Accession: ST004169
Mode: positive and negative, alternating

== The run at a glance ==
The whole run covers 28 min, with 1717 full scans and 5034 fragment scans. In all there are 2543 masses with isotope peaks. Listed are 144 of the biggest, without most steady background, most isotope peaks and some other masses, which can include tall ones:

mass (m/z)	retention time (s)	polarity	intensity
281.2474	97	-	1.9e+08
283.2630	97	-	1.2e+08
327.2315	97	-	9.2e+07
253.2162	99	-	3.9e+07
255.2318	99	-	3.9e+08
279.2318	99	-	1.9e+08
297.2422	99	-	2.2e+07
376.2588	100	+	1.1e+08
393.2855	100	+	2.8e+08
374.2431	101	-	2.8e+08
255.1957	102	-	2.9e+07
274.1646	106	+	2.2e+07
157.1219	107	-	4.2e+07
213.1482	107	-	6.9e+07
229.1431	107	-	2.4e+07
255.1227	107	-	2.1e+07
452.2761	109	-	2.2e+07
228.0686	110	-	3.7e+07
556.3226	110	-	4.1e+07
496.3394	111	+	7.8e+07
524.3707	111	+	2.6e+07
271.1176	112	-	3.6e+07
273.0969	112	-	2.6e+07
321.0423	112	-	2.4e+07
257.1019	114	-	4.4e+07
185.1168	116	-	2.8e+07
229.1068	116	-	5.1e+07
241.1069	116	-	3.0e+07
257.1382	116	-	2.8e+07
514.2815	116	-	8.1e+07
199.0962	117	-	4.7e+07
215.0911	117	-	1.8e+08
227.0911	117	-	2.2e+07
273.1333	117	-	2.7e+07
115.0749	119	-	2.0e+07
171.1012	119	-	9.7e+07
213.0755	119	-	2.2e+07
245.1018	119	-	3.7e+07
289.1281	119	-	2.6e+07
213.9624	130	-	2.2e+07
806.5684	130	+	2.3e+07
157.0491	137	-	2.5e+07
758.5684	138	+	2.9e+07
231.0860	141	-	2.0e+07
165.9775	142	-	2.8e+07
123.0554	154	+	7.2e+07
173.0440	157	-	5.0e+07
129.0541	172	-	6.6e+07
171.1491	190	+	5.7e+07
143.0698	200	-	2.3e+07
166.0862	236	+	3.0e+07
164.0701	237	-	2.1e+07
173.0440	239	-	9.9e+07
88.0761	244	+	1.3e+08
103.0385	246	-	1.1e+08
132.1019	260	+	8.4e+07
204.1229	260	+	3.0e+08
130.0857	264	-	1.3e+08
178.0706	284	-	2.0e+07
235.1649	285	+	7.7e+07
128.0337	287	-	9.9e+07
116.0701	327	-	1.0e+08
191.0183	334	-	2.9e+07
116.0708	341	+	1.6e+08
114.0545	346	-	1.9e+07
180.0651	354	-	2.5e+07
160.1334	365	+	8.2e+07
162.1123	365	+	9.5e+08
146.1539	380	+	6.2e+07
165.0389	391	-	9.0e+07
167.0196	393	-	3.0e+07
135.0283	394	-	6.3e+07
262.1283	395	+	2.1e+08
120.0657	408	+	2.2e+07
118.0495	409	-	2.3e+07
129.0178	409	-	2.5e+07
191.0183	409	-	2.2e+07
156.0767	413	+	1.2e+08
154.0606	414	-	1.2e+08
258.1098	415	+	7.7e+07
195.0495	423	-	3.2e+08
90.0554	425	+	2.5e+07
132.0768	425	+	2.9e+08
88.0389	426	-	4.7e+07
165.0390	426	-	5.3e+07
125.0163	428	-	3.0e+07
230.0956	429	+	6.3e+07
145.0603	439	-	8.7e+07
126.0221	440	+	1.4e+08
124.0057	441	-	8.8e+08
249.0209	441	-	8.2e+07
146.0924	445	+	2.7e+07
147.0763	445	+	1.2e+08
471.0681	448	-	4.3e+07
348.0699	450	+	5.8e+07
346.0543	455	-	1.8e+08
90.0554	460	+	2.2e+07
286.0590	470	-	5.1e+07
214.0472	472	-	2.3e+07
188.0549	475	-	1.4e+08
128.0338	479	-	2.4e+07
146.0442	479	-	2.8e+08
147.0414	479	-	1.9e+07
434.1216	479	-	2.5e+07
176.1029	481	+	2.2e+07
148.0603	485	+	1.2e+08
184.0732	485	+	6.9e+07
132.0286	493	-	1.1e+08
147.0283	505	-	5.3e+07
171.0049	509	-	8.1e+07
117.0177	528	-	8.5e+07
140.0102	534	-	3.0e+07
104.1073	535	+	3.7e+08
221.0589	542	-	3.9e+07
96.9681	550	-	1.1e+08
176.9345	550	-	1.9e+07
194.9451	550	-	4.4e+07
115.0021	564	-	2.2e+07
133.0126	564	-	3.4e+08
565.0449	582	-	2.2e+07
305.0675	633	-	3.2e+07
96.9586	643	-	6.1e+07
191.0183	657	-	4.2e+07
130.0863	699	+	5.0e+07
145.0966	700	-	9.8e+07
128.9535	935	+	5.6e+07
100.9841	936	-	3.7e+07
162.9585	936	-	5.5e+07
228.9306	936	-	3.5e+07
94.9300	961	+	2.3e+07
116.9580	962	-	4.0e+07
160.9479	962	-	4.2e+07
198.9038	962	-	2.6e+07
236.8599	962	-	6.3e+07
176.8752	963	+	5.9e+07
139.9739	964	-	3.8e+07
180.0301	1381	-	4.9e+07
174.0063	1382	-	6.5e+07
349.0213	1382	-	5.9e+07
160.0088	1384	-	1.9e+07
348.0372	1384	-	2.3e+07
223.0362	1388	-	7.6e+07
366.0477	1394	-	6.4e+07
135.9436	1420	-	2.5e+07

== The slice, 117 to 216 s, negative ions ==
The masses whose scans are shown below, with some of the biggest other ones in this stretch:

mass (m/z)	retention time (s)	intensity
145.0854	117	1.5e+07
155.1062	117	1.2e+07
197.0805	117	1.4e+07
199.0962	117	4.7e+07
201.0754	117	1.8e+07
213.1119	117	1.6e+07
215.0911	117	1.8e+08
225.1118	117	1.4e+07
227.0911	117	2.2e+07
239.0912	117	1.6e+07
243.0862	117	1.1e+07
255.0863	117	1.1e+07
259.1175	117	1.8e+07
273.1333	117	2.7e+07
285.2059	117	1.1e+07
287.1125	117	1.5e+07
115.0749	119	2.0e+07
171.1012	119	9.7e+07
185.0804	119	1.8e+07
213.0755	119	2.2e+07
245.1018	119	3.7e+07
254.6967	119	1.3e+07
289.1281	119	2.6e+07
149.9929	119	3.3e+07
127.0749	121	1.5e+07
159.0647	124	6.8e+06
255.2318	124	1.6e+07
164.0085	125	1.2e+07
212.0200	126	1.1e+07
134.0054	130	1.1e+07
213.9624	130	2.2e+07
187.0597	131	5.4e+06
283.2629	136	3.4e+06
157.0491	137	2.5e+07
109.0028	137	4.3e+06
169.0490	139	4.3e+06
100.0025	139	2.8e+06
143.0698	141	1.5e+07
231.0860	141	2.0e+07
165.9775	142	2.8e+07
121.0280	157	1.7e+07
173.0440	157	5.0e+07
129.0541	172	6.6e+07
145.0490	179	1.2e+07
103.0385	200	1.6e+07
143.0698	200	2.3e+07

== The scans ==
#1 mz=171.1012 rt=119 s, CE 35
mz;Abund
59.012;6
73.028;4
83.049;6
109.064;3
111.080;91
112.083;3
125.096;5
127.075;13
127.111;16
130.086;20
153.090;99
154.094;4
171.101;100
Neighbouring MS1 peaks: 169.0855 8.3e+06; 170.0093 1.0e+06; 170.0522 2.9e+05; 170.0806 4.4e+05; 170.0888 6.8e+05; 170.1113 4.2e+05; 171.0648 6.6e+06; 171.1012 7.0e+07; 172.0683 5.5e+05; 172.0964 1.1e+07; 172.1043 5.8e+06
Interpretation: Tentative composition C9H15O3-.
Peak formulas, by exact mass:
  171.101 C9H15O3- (precursor)
  127.111 C8H15O-
  127.075 C7H11O2-
  125.096 C8H13O-
  111.080 C7H11O-
  83.049 C5H7O-
  59.012 C2H3O2-

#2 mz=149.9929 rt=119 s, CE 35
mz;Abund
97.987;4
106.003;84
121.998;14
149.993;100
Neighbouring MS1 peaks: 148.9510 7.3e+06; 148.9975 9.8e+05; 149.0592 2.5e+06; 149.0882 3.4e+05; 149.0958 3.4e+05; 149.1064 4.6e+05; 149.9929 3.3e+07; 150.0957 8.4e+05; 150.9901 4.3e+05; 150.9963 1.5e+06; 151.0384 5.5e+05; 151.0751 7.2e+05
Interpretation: Mass differences fit CO to 121.998, CO2 to 106.003.

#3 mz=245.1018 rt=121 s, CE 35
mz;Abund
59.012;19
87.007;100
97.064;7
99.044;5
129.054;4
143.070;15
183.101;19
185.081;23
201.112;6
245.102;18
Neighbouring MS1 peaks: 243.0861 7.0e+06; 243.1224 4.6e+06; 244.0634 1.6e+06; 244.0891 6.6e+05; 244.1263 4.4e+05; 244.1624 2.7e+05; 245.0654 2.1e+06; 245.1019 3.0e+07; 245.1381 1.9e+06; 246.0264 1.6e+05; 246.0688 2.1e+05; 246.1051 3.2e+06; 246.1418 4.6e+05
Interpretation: The ion is C11H17O6-.
Peak formulas, by exact mass:
  245.102 C11H17O6- (precursor)
  201.112 C10H17O4-
  185.081 C9H13O4-
  183.101 C10H15O3-
  143.070 C7H11O3-
  99.044 C5H7O2-
  97.064 C6H9O-
  87.007 C3H3O3-
  59.012 C2H3O2-

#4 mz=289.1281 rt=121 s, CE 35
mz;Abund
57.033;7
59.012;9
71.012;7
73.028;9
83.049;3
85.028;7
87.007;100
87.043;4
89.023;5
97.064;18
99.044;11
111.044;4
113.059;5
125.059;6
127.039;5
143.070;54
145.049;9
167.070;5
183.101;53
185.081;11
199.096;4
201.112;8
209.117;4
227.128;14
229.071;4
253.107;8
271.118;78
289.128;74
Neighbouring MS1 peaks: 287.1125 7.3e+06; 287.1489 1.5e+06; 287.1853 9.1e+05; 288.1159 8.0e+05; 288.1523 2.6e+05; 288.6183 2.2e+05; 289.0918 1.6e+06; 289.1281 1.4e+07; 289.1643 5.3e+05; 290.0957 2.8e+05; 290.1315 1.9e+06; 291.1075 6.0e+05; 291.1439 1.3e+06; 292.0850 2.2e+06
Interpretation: Tentative composition C13H21O7-. The call may need more than this one scan.
Peak formulas, by exact mass:
  289.128 C13H21O7- (precursor)
  271.118 C13H19O6-
  253.107 C13H17O5-
  229.071 C10H13O6-
  227.128 C12H19O4-
  201.112 C10H17O4-
  185.081 C9H13O4-
  183.101 C10H15O3-
  167.070 C9H11O3-
  145.049 C6H9O4-
  127.039 C6H7O3-
  125.059 C7H9O2-
  113.059 C6H9O2-
  111.044 C6H7O2-
  99.044 C5H7O2-
  97.064 C6H9O-
  89.023 C3H5O3-
  87.007 C3H3O3-
  85.028 C4H5O2-
  73.028 C3H5O2-
  71.012 C3H3O2-
  59.012 C2H3O2-
  57.033 C3H5O-

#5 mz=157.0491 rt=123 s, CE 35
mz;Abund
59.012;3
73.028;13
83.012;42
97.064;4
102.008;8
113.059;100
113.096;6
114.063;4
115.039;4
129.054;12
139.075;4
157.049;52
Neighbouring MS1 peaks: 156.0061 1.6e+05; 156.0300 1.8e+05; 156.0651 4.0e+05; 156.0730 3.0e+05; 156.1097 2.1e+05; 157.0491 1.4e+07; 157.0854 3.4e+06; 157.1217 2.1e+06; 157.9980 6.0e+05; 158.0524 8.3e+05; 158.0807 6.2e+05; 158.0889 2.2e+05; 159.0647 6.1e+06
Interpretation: Precursor ion composition C7H9O4-; no structure assigned.
Peak formulas, by exact mass:
  157.049 C7H9O4- (precursor)
  129.054 C6H9O3-
  113.059 C6H9O2-
  83.012 C4H3O2-
  73.028 C3H5O2-

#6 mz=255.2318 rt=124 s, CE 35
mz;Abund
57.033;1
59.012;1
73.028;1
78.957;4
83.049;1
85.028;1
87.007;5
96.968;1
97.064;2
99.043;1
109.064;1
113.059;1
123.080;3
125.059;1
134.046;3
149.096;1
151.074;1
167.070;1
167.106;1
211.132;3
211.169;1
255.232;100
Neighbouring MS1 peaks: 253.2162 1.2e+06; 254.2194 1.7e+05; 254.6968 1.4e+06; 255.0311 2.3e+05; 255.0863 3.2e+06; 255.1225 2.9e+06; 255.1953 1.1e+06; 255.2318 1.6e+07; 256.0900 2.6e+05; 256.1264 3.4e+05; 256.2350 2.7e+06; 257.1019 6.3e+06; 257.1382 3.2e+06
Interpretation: By mass alone: 73.028 C3H5O2-, 59.012 C2H3O2-, 57.033 C3H5O-.

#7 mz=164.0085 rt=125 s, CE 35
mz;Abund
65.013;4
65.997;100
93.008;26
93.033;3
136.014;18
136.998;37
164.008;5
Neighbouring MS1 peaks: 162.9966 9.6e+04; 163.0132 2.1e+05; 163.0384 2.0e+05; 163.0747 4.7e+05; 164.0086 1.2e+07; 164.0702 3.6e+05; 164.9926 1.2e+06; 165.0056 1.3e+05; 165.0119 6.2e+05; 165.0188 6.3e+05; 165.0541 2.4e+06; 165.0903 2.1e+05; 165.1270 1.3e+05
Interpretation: Probably not a sample metabolite as such: magnesium adduct ion, MgC5H4N2O3-.

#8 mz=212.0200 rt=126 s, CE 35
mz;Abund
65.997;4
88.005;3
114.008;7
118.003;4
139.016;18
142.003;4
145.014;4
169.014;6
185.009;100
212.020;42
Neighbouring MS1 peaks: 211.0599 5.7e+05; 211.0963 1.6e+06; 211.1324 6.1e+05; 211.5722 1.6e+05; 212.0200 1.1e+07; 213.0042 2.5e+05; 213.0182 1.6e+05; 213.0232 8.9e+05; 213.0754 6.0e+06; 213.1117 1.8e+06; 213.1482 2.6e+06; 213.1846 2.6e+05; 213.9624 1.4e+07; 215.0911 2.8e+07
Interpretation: Formula candidates: C8H6NO6- 0.97. The first would be C8H7NO6 as [M-H]-. If C8H6NO6-: fragments: 185.009 C7H5O6-, 169.014 C7H5O5-. Mass differences fit HCN to 185.009.

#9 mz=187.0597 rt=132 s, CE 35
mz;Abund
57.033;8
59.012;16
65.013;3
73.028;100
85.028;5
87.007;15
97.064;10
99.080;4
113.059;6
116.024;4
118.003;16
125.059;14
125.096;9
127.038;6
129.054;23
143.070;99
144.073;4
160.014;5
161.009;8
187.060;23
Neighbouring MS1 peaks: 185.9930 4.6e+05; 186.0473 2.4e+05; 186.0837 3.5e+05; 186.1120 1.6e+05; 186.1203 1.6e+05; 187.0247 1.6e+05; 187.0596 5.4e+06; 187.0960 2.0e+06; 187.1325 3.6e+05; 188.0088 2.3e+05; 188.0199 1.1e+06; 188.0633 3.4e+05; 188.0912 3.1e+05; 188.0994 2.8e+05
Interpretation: Mass differences fit CO2 to 143.070. By mass alone: 87.007 C3H3O3-, 73.028 C3H5O2-, 59.012 C2H3O2-, 57.033 C3H5O-.

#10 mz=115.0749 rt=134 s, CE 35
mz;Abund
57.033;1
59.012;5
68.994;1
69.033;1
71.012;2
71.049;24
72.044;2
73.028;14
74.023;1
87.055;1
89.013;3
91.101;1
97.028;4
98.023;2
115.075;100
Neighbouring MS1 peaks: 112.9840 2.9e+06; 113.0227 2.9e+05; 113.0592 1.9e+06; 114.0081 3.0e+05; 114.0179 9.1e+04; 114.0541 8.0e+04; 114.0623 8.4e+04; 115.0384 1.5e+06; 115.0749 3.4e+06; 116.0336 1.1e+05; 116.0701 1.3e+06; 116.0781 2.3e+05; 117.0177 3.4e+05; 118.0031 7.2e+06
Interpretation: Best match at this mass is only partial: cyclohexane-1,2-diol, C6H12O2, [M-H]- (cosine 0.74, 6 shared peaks). Formula candidates: C6H11O2- 0.70. The first would be C6H12O2 as [M-H]-. If C6H11O2-: assigned ions: 73.028 C3H5O2-, 71.049 C4H7O-, 71.012 C3H3O2-, 69.033 C4H5O-, 59.012 C2H3O2-, 57.033 C3H5O-. Mass differences fit C3H6 to 73.028, C4H8 to 59.012.

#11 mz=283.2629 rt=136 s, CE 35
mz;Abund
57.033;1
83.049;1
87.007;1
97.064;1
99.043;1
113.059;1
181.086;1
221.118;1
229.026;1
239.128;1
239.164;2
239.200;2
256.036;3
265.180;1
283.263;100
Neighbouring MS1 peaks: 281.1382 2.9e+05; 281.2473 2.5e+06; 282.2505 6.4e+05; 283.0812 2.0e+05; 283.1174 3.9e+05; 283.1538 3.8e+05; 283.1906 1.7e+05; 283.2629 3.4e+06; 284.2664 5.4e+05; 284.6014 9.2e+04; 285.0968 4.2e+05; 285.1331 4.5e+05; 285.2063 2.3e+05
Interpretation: Tentative composition C18H35O2-. The call may need more than this one scan.

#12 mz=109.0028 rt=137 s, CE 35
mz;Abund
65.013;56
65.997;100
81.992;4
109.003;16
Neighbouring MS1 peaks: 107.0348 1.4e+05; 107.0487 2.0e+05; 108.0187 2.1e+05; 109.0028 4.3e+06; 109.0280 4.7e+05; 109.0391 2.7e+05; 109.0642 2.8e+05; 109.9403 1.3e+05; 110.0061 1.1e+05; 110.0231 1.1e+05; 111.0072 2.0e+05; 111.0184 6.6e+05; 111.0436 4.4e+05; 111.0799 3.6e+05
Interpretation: Mass differences fit HNCO to 65.997, CO2 to 65.013.

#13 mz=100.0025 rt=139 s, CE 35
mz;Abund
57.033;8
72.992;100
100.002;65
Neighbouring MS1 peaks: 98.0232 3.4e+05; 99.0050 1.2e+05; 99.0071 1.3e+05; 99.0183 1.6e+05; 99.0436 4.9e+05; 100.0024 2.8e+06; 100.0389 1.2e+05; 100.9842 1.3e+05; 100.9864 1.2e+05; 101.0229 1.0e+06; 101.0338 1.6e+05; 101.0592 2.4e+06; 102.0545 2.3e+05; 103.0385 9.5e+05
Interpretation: Formula candidates: C3H2NO3- 0.55. The first would be C3H3NO3 as [M-H]-. Mass differences fit HCN to 72.992. By mass alone: 72.992 C2HO3-.

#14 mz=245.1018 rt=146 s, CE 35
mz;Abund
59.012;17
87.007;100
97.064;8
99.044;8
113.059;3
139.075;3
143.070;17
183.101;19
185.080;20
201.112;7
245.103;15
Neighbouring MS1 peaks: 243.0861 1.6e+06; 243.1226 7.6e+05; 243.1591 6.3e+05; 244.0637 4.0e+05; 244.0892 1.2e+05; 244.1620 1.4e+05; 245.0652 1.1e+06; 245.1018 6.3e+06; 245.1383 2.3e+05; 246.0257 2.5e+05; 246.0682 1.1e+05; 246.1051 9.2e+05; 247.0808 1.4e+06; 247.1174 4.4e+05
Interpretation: The ion is C11H17O6-.
Peak formulas, by exact mass:
  245.103 C11H17O6- (precursor)
  201.112 C10H17O4-
  185.080 C9H13O4-
  183.101 C10H15O3-
  143.070 C7H11O3-
  99.044 C5H7O2-
  97.064 C6H9O-
  87.007 C3H3O3-
  59.012 C2H3O2-

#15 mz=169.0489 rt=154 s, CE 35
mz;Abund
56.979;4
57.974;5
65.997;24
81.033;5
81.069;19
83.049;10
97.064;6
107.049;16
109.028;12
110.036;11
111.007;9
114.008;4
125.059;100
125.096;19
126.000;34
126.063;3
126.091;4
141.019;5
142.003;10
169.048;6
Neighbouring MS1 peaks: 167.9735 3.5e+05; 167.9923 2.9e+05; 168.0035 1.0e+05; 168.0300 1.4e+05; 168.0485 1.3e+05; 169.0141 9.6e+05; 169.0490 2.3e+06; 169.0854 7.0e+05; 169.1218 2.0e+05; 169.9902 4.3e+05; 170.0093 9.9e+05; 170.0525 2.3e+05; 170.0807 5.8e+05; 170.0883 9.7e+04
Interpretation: Mass differences fit CO2 to 125.059, C2H4O2 to 109.028, C3H2O3 to 83.049.

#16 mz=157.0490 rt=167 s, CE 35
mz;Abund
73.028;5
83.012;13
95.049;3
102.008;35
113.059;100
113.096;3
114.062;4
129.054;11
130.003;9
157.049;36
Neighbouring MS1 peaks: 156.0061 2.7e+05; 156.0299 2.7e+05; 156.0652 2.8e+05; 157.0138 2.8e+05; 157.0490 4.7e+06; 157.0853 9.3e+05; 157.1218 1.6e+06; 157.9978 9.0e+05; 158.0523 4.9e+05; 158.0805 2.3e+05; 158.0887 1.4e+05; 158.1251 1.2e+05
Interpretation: Mass differences fit CO to 129.054, CO2 to 113.059.

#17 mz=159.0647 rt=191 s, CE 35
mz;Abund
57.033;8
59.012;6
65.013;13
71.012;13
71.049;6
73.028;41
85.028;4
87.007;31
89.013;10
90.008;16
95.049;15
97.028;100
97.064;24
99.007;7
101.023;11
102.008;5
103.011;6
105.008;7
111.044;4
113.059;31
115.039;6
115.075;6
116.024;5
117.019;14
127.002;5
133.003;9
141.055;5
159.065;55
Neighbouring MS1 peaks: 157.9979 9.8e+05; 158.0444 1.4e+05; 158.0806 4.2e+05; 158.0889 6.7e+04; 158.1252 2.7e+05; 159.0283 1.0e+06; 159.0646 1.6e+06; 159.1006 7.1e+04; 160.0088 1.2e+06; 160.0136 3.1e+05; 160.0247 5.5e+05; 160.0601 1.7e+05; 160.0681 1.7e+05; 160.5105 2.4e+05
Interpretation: The ion is best explained as C7H11O4-.
Peak formulas, by exact mass:
  159.065 C7H11O4- (precursor)
  141.055 C7H9O3-
  117.019 C4H5O4-
  115.075 C6H11O2-
  115.039 C5H7O3-
  113.059 C6H9O2-
  111.044 C6H7O2-
  101.023 C4H5O3-
  99.007 C4H3O3-
  97.064 C6H9O-
  97.028 C5H5O2-
  95.049 C6H7O-
  87.007 C3H3O3-
  85.028 C4H5O2-
  73.028 C3H5O2-
  71.049 C4H7O-
  71.012 C3H3O2-
  59.012 C2H3O2-
  57.033 C3H5O-

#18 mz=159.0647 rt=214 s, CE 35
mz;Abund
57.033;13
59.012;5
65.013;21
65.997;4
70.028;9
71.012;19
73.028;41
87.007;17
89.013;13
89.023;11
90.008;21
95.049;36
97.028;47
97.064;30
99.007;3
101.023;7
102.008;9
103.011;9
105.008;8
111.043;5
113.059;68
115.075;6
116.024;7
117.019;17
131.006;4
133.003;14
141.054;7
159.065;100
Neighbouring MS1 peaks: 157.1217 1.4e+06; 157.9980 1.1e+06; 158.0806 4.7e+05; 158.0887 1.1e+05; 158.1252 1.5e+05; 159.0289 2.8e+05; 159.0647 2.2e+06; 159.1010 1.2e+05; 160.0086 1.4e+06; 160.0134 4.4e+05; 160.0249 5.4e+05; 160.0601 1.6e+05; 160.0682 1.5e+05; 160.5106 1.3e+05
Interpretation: Level 4: C7H11O4-.
Peak formulas, by exact mass:
  159.065 C7H11O4- (precursor)
  117.019 C4H5O4-
  115.075 C6H11O2-
  113.059 C6H9O2-
  101.023 C4H5O3-
  99.007 C4H3O3-
  97.064 C6H9O-
  97.028 C5H5O2-
  95.049 C6H7O-
  89.023 C3H5O3-
  87.007 C3H3O3-
  73.028 C3H5O2-
  71.012 C3H3O2-
  59.012 C2H3O2-
  57.033 C3H5O-

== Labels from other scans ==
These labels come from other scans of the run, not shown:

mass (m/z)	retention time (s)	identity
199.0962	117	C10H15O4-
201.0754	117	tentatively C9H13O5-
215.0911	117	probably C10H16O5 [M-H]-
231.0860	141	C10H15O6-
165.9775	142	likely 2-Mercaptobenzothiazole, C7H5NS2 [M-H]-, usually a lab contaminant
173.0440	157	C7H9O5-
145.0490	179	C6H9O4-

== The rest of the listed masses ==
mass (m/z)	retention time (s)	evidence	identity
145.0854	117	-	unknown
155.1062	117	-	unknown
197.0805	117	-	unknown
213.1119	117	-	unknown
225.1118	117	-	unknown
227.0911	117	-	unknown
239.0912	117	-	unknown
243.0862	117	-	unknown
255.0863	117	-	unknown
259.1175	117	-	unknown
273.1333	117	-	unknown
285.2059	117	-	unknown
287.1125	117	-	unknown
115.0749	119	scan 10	unknown
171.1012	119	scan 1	tentatively C9H15O3-
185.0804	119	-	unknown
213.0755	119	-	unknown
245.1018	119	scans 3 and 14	C11H17O6-
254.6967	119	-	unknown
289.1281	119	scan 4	tentatively C13H21O7-
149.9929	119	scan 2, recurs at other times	unknown (perhaps background, or a peak's tail)
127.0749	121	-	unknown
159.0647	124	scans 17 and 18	C7H11O4-
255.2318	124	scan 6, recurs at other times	unknown (perhaps background, or a peak's tail)
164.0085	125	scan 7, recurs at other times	probably a magnesium adduct ion (perhaps background, or a peak's tail)
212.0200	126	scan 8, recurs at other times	unknown (perhaps background, or a peak's tail)
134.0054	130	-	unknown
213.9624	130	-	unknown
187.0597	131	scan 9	unknown
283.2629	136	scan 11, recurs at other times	tentatively C18H35O2- (perhaps background, or a peak's tail)
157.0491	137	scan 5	C7H9O4-
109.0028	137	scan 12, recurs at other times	unknown (perhaps background, or a peak's tail)
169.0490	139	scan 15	unknown
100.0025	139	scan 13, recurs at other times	unknown (perhaps background, or a peak's tail)
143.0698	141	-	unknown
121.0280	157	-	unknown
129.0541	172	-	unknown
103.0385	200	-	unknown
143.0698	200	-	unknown